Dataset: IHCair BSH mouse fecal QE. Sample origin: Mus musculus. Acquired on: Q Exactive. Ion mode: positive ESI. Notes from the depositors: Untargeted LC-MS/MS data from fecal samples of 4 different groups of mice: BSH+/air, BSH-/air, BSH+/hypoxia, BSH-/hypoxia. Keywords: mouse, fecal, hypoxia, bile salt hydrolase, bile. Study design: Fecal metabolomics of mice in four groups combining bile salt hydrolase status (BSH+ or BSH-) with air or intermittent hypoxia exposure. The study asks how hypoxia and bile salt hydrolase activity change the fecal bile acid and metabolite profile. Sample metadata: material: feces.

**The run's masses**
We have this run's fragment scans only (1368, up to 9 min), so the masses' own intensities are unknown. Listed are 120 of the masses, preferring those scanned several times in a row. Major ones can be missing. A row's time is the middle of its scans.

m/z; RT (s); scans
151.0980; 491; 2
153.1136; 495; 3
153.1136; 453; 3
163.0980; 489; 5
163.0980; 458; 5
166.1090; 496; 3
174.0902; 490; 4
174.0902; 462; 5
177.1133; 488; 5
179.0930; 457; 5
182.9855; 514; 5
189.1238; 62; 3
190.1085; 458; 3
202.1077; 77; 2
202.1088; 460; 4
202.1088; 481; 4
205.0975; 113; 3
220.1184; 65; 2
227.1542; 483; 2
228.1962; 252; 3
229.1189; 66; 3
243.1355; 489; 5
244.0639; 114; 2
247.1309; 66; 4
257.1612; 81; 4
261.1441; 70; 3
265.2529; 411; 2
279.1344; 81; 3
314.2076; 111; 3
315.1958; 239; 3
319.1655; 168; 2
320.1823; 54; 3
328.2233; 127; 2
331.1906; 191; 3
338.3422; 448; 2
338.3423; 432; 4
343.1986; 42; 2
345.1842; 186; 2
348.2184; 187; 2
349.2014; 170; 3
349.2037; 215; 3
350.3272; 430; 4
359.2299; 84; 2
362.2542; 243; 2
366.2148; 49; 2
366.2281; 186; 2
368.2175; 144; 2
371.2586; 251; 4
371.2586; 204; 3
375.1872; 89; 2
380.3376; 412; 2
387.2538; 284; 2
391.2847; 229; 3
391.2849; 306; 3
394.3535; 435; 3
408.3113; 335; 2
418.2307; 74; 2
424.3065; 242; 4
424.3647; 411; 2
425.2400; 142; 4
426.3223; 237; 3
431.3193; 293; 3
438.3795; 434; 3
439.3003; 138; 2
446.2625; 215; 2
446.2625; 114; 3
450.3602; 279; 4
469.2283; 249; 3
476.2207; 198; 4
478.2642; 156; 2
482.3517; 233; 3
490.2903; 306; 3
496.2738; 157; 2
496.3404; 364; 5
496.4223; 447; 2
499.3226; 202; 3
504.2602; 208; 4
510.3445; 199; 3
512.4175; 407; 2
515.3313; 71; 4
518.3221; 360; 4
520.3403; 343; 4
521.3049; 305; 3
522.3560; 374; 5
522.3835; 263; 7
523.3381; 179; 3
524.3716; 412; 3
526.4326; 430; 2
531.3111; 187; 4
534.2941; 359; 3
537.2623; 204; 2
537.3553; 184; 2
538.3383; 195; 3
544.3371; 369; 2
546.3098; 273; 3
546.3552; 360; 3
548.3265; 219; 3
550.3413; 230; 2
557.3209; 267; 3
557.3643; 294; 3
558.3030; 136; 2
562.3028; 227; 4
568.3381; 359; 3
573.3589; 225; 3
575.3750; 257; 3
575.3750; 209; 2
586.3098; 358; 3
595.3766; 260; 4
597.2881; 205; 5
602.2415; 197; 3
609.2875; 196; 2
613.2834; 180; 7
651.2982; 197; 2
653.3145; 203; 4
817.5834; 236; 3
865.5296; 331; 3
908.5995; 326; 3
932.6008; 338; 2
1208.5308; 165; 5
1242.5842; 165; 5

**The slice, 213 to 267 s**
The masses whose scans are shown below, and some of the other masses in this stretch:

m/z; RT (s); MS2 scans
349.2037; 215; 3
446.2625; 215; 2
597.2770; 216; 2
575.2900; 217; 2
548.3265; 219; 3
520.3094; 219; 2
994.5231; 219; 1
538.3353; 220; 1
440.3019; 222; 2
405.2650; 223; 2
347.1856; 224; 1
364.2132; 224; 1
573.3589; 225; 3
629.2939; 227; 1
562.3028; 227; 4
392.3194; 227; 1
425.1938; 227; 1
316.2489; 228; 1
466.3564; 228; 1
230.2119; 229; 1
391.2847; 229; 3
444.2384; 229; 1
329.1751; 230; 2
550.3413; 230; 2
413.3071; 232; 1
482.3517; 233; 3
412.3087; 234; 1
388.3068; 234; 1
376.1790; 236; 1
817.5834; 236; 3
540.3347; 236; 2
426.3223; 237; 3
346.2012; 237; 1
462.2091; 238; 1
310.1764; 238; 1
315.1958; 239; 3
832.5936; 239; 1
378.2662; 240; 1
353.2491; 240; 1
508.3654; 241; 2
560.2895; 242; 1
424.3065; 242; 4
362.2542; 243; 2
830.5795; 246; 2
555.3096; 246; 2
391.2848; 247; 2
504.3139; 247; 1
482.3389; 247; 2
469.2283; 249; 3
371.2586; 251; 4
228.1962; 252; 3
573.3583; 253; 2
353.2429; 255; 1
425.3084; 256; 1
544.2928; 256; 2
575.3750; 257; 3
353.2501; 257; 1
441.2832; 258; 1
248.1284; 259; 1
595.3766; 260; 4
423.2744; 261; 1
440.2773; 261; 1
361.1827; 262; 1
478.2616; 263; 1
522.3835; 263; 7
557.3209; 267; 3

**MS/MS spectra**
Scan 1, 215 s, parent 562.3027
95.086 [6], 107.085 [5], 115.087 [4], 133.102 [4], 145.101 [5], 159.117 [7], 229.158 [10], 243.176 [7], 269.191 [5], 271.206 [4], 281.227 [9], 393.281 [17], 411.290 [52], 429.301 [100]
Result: Assigned ions: 281.227 C21H29+, 243.176 C17H23O+, 159.117 C12H15+, 95.086 C7H11+. Likely formula C27H44O9S ([M+NH4]+, ion C27H48NO9S+).

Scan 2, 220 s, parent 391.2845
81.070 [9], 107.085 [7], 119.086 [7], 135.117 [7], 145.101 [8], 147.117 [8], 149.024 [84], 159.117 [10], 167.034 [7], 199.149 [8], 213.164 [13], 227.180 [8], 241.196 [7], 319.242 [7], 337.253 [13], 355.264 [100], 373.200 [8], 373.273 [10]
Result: Assigned ions: 355.264 C24H35O2+, 149.024 C8H5O3+. Likely 12-Ketolithocholic acid, CC(CCC(=O)O)C1CCC2C3CCC4CC(O)CCC4(C)C3CC(=O)C12C or a close isomer (C24H38O4, [M+H]+). (p = 0.75). Likely class: Steroids and steroid derivatives.
Candidates for C24H38O4 [M+H]+, with the chance of each: 28% 12-Ketolithocholic acid, CC(CCC(=O)O)C1CCC2C3CCC4CC(O)CCC4(C)C3CC(=O)C12C | 12% 3beta-Hydroxy-11-oxo-5beta-cholan-24-oic Acid, CC(CCC(=O)O)C1CCC2C3CCC4CC(O)CCC4(C)C3C(=O)CC12C | 6% 3alpha,7beta-Dihydroxy-5beta-chol-22-en-24-oic Acid, CC(C=CC(=O)O)C1CCC2C3C(O)CC4CC(O)CCC4(C)C3CCC12C | 5% 7beta-Hydroxy-12-oxo-5beta-cholan-24-oic Acid, CC(CCC(=O)O)C1CCC2C3C(O)CC4CCCCC4(C)C3CC(=O)C12C | 49% other

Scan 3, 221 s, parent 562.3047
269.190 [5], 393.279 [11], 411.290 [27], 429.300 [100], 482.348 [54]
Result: Assigned product ions: 482.348 C27H48NO6+, 269.190 C19H25O+. Tentative composition C27H48NO9S+.

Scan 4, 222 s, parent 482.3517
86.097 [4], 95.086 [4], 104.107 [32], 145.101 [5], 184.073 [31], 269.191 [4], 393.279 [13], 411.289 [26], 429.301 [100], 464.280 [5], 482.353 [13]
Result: Small ions: 145.101 C11H13+, 104.107 C5H14NO+. Possible markers: 104.107 (choline).

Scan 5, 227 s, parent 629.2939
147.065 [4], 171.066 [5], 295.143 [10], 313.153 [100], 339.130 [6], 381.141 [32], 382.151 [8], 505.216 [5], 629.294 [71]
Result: Assigned ions: 339.130 C14H19N4O6+, 313.153 C16H22N2NaO3+, 295.143 C16H20N2NaO2+. Likely formula C33H42N4O7 ([M+Na]+, ion C33H42N4NaO7+). (p = 0.81)

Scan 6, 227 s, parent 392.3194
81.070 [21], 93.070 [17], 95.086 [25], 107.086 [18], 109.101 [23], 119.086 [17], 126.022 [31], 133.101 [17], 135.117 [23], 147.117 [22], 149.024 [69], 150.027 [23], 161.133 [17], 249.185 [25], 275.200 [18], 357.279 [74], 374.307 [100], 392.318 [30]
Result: Small ions: 147.117 C11H15+, 135.117 C10H15+, 109.101 C8H13+, 95.086 C7H11+, 81.070 C6H9+.

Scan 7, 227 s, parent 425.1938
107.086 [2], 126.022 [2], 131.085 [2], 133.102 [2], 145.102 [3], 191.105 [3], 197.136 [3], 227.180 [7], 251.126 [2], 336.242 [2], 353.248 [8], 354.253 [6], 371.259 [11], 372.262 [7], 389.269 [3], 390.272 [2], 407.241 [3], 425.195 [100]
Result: Assigned product ions: 227.180 C17H23+, 145.102 C11H13+. Tentative composition C23H30NaO6+.

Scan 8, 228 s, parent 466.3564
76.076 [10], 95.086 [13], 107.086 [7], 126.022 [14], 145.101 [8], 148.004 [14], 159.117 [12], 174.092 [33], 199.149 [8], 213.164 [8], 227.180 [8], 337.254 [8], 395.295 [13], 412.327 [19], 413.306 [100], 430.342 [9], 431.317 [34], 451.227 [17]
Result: Small ions: 159.117 C12H15+, 145.101 C11H13+, 107.086 C8H11+, 95.086 C7H11+, 76.076 C3H10NO+.

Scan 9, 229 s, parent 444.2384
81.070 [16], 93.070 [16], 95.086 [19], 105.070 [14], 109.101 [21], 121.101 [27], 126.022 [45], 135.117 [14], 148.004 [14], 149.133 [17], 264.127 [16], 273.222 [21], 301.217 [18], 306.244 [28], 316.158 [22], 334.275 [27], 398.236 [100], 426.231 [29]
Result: Small ions: 149.133 C11H17+, 121.101 C9H13+, 109.101 C8H13+, 95.086 C7H11+, 81.070 C6H9+.

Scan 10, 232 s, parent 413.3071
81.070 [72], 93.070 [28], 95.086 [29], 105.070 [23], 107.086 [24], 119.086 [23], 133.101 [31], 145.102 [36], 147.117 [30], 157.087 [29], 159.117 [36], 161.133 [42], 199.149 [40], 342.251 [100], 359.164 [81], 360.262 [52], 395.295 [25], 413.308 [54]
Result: Small ions: 161.133 C12H17+, 159.117 C12H15+, 145.102 C11H13+, 133.101 C10H13+, 81.070 C6H9+.

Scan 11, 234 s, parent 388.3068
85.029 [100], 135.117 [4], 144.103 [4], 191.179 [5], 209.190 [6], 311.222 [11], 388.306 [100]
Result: Fragment formulas: 311.222 C18H31O4+, 209.190 C14H25O+, 85.029 C4H5O2+. CAR 14:0;O, C21H41NO5, [M+H]+; acylcarnitine by its class-specific fragments.

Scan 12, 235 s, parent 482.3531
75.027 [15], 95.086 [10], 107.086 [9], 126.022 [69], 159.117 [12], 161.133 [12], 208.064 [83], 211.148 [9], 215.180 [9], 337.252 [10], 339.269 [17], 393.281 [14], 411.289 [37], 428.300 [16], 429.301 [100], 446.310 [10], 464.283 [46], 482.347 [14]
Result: Small ions: 161.133 C12H17+, 159.117 C12H15+, 107.086 C8H11+, 95.086 C7H11+.

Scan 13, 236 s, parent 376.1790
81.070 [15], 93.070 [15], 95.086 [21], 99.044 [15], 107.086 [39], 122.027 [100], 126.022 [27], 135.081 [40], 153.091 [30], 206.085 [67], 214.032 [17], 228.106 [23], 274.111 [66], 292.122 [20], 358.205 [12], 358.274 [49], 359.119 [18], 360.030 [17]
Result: Fragment formulas: 274.111 C12H20NO4S+, 206.085 C8H16NO3S+, 153.091 C9H13O2+, 135.081 C9H11O+, 122.027 C3H8NO2S+, 107.086 C8H11+. Tentative composition C17H30NO6S+. (p = 0.56)

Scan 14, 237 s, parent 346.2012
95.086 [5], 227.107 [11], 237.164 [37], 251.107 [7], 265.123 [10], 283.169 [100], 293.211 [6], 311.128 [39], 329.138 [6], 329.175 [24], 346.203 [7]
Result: Peaks explained: 329.175 C20H25O4+, 283.169 C19H23O2+, 237.164 C18H21+. Likely formula C20H24O4 ([M+NH4]+, ion C20H28NO4+). (p = 0.90)

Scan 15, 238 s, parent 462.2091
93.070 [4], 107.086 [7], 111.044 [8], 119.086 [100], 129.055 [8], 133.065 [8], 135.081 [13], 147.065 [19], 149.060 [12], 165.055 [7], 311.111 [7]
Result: Candidate ion formulas, none certain: C19H32N3O10+, score 0.60; C20H36N3O5S2+, score 0.36. The first would be C19H31N3O10 as [M+H]+. Under C19H32N3O10+: assigned product ions: 149.060 C9H9O2+, 147.065 C6H11O4+, 135.081 C9H11O+, 119.086 C9H11+.

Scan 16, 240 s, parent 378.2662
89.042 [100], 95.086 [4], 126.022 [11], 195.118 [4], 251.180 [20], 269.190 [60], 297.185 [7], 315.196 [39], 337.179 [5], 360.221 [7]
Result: Tentative composition C22H36NO4+. A better scan would help confirm this. (p = 0.55)

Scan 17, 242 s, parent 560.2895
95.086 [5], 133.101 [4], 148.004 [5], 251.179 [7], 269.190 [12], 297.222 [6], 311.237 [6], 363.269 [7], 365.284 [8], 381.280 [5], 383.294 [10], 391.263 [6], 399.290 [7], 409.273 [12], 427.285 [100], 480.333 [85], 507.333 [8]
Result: Peaks explained: 480.333 C27H46NO6+, 269.190 C19H25O+. Ion formula C27H46NO9S+; adduct and structure open.

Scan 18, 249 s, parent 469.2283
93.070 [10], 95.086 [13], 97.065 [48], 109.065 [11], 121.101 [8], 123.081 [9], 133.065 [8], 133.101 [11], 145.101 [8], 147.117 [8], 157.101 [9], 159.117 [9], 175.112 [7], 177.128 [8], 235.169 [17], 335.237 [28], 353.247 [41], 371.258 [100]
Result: Assigned ions: 371.258 C24H35O3+, 235.169 C15H23O2+, 97.065 C6H9O+, 95.086 C7H11+. Likely formula C24H36O7S ([M+H]+, ion C24H37O7S+). (p = 0.87)

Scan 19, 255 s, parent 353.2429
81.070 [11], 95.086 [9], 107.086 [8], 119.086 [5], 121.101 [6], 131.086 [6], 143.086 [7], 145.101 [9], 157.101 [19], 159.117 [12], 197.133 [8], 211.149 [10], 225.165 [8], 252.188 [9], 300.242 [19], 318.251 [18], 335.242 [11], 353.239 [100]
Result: Small ions: 159.117 C12H15+, 145.101 C11H13+, 107.086 C8H11+, 95.086 C7H11+, 81.070 C6H9+.

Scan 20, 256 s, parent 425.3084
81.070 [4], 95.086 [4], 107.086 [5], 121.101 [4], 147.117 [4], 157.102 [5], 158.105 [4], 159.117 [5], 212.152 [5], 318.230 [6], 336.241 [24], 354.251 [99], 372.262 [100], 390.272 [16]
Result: Tentative composition C24H42NO5+. What was isolated is the M+1 isotope of that ion.

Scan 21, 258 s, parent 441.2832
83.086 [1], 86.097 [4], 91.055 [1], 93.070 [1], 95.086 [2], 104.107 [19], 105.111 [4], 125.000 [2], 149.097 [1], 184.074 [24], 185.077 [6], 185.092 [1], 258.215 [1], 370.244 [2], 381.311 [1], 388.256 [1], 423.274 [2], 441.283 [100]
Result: Small ions: 104.107 C5H14NO+, 95.086 C7H11+, 86.097 C5H12N+. Possible markers: 104.107 (choline).

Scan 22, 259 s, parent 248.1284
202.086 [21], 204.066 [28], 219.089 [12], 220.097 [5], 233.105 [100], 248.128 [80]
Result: Assigned product ions: 220.097 C12H14NO3+, 204.066 C11H10NO3+, 202.086 C12H12NO2+. Likely formula C14H17NO3 ([M+H]+, ion C14H18NO3+). (p = 0.98)

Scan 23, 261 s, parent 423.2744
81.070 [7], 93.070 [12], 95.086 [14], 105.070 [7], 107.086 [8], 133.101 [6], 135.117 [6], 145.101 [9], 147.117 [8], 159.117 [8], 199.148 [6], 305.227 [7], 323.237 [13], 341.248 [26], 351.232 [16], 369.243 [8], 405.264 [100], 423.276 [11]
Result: Fragment formulas: 405.264 C24H37O5+, 351.232 C24H31O2+, 341.248 C23H33O2+, 95.086 C7H11+. Likely formula C24H38O6 ([M+H]+, ion C24H39O6+). (p = 0.94)

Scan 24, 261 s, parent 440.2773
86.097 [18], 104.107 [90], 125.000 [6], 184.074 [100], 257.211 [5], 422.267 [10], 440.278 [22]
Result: Fragments: 422.267 C20H41NO6P+, 257.211 C15H29O3+, 184.074 C5H15NO4P+, 125.000 C2H6O4P+, 104.107 C5H14NO+, 86.097 C5H12N+. Fragments are those of a lysophosphatidylcholine. Mass fits LPC 12:0, C20H42NO7P, as [M+H]+.

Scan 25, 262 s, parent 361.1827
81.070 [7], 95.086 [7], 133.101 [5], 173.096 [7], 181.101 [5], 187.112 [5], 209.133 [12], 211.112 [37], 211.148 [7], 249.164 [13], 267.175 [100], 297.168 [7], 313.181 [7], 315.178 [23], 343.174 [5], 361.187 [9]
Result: Candidate ion formulas, none certain: C21H29O3S+, score 0.71. Under C21H29O3S+: assigned ions: 267.175 C19H23O+, 211.112 C15H15O+. Precursor loses CH2O2 to 315.178.

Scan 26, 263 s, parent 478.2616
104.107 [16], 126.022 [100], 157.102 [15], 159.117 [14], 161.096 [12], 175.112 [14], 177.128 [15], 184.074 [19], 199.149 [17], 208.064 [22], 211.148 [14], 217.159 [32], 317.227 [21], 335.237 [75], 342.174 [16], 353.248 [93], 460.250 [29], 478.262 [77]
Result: Fragments: 353.248 C24H33O2+, 335.237 C24H31O+, 126.022 C2H8NO3S+. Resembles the [M+H-2H2O]+ spectrum of taurohyocholic acid (CC(CCC(=O)NCCS(=O)(=O)O)C1CCC2C3C(O)C(O)C4CC(O)CCC4(C)C3CCC12C, m/z 480.2778); the precursor differs by -H2. Ion formula C26H40NO5S+. The formula is firmer than the structure.

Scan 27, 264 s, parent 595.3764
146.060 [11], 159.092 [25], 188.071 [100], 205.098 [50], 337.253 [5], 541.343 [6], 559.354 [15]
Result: Fragments: 205.098 C11H13N2O2+, 188.071 C11H10NO2+. Likely formula C35H50N2O6 ([M+H]+, ion C35H51N2O6+). (p = 1.00)

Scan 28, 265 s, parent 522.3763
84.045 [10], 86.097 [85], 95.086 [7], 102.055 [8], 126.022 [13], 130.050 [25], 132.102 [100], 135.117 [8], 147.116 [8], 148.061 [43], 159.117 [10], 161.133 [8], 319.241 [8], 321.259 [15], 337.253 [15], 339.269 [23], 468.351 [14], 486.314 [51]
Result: Fragment formulas: 148.061 C5H10NO4+, 132.102 C6H14NO2+, 130.050 C5H8NO3+, 86.097 C5H12N+. Likely formula C30H51NO6 ([M+H]+, ion C30H52NO6+). (p = 0.91)

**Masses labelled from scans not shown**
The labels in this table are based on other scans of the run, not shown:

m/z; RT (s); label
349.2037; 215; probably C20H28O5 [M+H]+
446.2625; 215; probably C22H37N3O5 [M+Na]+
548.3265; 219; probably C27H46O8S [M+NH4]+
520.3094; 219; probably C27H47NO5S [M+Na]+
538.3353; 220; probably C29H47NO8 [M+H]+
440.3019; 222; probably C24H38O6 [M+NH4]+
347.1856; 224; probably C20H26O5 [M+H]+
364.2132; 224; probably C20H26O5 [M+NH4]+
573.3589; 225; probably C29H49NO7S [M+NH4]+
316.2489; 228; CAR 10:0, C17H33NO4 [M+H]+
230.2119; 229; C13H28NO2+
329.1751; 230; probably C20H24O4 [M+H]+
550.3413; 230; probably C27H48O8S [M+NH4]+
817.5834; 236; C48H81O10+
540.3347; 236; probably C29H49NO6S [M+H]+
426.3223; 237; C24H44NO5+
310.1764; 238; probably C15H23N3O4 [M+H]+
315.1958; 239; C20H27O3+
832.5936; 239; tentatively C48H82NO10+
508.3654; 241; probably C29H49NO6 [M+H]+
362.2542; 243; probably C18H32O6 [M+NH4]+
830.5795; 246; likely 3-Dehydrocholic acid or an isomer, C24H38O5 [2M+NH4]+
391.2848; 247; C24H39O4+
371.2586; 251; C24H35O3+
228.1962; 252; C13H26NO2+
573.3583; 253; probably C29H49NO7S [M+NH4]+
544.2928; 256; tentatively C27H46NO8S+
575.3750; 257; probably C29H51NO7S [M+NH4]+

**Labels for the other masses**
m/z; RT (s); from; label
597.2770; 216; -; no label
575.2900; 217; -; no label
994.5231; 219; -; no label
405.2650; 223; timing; probably [M+H-H2O]+ of the molecule that gives 440.3019 (C24H38O6)
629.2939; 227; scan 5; probably C33H42N4O7 [M+Na]+
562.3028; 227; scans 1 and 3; probably C27H44O9S [M+NH4]+
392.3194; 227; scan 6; no label
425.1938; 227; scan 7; tentatively C23H30NaO6+
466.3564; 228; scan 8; no label
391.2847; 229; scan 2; likely 12-Ketolithocholic acid or an isomer, C24H38O4 [M+H]+
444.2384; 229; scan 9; no label
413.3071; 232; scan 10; no label
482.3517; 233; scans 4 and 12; no label
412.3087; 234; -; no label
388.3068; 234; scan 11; CAR 14:0;O, C21H41NO5 [M+H]+
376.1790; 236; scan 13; tentatively C17H30NO6S+
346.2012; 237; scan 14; probably C20H24O4 [M+NH4]+
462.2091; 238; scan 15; no label
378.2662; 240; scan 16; tentatively C22H36NO4+
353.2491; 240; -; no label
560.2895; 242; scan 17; probably C27H46NO9S+
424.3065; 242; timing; probably [M+NH4]+ of the molecule that gives 830.5795 (likely 3-Dehydrocholic acid or an isomer)
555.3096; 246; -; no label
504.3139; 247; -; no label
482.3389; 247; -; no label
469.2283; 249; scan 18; probably C24H36O7S [M+H]+
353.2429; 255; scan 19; no label
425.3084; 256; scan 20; perhaps an isotope peak of C24H42NO5+
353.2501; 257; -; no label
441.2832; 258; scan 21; no label
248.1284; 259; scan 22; probably C14H17NO3 [M+H]+
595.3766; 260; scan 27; probably C35H50N2O6 [M+H]+
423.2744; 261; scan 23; probably C24H38O6 [M+H]+
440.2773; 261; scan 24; LPC 12:0, C20H42NO7P [M+H]+
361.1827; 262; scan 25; no label
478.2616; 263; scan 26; C26H40NO5S+
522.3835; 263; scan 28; probably C30H51NO6 [M+H]+
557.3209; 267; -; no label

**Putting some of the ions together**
- At 222 s, 2 masses probably come from one molecule, C24H38O6: 440.3019 [M+NH4]+ and 405.2650 [M+H-H2O]+.
- At 246 s, 2 masses probably come from one molecule, likely 3-Dehydrocholic acid or an isomer (C24H38O5): 830.5795 [2M+NH4]+ and 424.3065 [M+NH4]+.